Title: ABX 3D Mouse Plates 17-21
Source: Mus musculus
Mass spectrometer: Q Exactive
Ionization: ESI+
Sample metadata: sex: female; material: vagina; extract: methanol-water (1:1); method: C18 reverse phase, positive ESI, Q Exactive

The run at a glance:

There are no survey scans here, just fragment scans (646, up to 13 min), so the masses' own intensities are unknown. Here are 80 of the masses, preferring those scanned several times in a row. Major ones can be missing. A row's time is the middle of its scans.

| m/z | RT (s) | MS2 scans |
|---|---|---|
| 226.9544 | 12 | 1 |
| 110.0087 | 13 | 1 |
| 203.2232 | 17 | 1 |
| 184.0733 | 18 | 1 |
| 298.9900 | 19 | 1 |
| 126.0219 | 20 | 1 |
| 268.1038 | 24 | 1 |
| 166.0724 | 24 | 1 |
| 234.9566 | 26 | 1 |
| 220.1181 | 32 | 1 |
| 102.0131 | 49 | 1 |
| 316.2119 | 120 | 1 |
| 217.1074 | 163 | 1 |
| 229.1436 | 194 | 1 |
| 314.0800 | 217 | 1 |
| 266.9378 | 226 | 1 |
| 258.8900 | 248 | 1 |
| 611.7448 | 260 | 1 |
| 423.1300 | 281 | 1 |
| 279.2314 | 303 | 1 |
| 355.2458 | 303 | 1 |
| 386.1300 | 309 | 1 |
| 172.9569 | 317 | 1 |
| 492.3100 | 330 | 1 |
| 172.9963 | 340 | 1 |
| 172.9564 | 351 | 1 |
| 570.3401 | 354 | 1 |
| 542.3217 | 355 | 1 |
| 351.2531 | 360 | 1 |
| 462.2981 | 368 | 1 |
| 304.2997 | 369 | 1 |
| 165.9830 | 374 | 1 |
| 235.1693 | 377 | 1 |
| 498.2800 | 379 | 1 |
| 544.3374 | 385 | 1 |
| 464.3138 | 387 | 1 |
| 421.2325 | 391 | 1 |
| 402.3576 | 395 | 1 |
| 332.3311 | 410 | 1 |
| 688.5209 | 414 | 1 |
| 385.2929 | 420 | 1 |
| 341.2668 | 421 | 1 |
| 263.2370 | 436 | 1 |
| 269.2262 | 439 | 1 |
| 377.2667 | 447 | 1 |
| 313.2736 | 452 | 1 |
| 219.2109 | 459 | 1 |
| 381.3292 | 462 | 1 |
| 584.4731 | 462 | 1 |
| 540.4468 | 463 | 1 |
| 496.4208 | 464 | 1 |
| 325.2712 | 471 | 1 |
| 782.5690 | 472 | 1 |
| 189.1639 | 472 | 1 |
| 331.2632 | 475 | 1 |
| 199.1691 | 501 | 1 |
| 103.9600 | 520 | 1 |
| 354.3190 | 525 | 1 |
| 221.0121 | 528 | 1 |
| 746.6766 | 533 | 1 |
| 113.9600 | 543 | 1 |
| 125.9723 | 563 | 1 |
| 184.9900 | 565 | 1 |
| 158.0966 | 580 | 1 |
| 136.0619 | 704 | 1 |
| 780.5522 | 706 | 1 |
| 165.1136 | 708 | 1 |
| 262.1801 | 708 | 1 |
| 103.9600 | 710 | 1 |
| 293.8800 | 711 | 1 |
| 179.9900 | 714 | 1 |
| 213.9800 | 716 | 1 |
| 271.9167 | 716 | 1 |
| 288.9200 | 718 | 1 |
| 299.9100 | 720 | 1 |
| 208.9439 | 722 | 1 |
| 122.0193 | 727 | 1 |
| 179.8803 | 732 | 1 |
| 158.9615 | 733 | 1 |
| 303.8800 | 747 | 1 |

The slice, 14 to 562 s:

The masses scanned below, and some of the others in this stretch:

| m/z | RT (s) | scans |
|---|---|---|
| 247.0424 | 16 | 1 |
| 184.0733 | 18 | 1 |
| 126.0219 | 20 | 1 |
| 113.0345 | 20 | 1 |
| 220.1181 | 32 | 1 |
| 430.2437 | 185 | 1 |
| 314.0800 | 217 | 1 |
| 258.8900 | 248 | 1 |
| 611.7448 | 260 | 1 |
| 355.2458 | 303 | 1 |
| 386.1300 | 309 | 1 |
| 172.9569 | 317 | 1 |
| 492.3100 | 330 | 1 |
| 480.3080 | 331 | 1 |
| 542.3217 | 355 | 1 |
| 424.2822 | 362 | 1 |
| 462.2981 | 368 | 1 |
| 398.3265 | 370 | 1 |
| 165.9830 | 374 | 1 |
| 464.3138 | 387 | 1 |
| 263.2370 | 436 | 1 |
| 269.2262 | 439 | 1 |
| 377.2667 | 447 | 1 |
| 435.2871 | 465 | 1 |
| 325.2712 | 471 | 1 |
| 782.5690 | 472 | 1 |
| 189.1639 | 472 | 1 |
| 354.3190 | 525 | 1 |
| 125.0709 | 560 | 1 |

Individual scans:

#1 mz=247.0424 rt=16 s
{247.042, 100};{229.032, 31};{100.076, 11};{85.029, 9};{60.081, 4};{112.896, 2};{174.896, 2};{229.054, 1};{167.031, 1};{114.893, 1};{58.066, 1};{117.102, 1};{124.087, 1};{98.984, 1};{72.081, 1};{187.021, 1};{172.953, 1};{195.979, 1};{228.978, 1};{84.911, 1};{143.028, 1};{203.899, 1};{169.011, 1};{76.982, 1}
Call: Ion C7H12NaO8+, likely [M+Na]+ of C7H12O8; structure open. (p = 0.94).
Peaks:
  85.029: C4H5O2+ (C3H7NaO6 lost)
  167.031: C6H8NaO4+ (CH4O4 lost)
  229.032: C7H10NaO7+ (H2O lost)
  247.042: C7H12NaO8+ precursor
Ranked candidates for C7H12O8 [M+Na]+:
  O=C(O)OCC1OC(O)C(O)C(O)C1O, p=0.15
  2,3-dihydroxy-3-(3,4,5-trihydroxyoxolan-2-yl)propanoic acid, O=C(O)C(O)C(O)C1OC(O)C(O)C1O, p=0.08
  2,3,4,5,6-pentahydroxy-7-oxoheptanoic acid, O=CC(O)C(O)C(O)C(O)C(O)C(=O)O, p=0.05
  O=C(O)C(O)C1OC(O)C(O)C(O)C1O (in silico), p=0.03
  other, p=0.69

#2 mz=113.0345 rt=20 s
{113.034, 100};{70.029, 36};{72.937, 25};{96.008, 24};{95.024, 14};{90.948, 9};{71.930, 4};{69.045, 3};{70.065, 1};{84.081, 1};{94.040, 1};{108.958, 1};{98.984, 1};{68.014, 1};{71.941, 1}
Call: Uracil, C4H4N2O2, [M+H]+, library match (level 2). SMILES O=c1cc[nH]c(=O)[nH]1 Isomers are not excluded.
Peaks:
  68.014: C3H2NO+ (CH3NO lost)
  69.045: C3H5N2+ (CO2 lost)
  70.029: C3H4NO+ (HNCO lost)
  95.024: C4H3N2O+ (H2O lost)
  96.008: C4H2NO2+ (NH3 lost)
  113.034: C4H5N2O2+ precursor

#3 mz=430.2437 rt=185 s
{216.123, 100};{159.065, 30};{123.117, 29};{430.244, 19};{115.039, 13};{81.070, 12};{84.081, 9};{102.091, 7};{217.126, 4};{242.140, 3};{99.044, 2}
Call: Ion formula C21H36NO8+; adduct and structure open. (p = 0.99).
Peaks:
  81.070: C6H9+
  84.081: C5H10N+
  102.091: C5H12NO+
  115.039: C5H7O3+
  123.117: C9H15+
  159.065: C7H11O4+
  216.123: C10H18NO4+
  430.244: C21H36NO8+ precursor

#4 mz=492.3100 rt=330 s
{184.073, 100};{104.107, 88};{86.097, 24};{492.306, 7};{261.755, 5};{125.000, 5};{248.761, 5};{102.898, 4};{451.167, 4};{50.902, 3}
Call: [M+H]+ of LPC 16:2, C24H46NO7P (rule-based lipid annotation). Double-bond position and branching are not determined.
Peaks:
  86.097: C5H12N+
  104.107: C5H14NO+
  125.000: C2H6O4P+
  184.073: C5H15NO4P+
  492.306: C24H47NO7P+ precursor

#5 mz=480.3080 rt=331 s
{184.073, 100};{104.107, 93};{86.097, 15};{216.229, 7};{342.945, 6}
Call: Lipid: LPC 15:1 (C23H46NO7P, [M+H]+).
Peaks:
  86.097: C5H12N+
  104.107: C5H14NO+
  184.073: C5H15NO4P+

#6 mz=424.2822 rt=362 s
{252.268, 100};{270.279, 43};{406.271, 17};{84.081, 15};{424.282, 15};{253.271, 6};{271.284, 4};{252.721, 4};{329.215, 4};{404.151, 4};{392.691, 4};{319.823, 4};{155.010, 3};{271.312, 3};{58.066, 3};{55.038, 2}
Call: Ion C20H43NO6P+, likely [M+H]+ of C20H42NO6P; structure open. (p = 0.89). Class: Glycerophospholipids.
Peaks:
  84.081: C5H10N+
  252.268: C17H34N+ (C3H9O6P lost)
  270.279: C17H36NO+ (C3H7O5P lost)
  406.271: C20H41NO5P+ (H2O lost)
  424.282: C20H43NO6P+ precursor

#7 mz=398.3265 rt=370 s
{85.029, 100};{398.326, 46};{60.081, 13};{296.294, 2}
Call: Ion formula C23H44NO4+; adduct and structure open. (p = 1.00).
Peaks:
  60.081: C3H10N+
  85.029: C4H5O2+
  398.326: C23H44NO4+ precursor

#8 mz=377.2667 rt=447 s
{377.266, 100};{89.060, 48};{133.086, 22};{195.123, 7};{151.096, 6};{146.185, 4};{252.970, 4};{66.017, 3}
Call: Ion formula C21H38NaO4+; adduct and structure open. Another ion of the same compound would help confirm this. (p = 0.91).
Peaks:
  151.096: C6H15O4+
  377.266: C21H38NaO4+ precursor

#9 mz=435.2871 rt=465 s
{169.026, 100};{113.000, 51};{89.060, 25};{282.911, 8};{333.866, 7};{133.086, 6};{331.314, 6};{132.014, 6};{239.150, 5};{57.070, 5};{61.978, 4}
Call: Ion formula C27H40NaO3+; adduct and structure open. Another ion of the same compound would help confirm this. (p = 0.93).
Peaks:
  57.070: C4H9+
  169.026: C9H6NaO2+

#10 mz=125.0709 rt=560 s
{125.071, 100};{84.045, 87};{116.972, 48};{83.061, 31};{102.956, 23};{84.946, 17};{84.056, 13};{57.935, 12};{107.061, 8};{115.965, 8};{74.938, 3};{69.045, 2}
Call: Ion formula C6H9N2O+; adduct and structure open. (p = 0.99).
Peaks:
  83.061: C4H7N2+ (C2H2O lost)
  84.045: C4H6NO+ (C2H3N lost)
  107.061: C6H7N2+ (H2O lost)
  125.071: C6H9N2O+ precursor

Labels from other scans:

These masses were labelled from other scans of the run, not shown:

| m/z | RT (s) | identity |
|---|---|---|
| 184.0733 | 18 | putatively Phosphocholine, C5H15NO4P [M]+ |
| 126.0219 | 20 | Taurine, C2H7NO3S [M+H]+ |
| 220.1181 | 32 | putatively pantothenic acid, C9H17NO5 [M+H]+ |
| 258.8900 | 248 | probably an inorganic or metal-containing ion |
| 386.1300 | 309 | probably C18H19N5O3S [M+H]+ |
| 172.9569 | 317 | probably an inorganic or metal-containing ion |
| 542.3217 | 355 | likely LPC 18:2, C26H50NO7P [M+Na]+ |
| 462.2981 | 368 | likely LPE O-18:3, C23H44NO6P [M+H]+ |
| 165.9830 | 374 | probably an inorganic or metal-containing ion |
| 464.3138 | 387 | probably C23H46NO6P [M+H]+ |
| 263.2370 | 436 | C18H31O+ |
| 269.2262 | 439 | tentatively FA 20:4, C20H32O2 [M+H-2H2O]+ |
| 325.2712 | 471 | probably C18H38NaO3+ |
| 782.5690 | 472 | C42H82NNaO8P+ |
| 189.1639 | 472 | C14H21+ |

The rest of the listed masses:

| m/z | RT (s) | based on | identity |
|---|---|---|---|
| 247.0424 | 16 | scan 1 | probably C7H12O8 [M+Na]+ |
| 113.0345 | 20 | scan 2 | putatively Uracil, C4H4N2O2 [M+H]+ |
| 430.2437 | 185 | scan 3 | C21H36NO8+ |
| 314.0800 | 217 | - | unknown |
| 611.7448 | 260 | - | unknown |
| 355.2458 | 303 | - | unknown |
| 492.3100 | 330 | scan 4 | LPC 16:2, C24H46NO7P [M+H]+ |
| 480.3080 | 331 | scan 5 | LPC 15:1, C23H46NO7P [M+H]+ |
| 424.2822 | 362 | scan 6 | probably C20H42NO6P [M+H]+ |
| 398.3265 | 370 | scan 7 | C23H44NO4+ |
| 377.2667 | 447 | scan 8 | probably C21H38NaO4+ |
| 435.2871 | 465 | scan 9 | probably C27H40NaO3+ |
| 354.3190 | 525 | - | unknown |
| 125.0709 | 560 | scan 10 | C6H9N2O+ |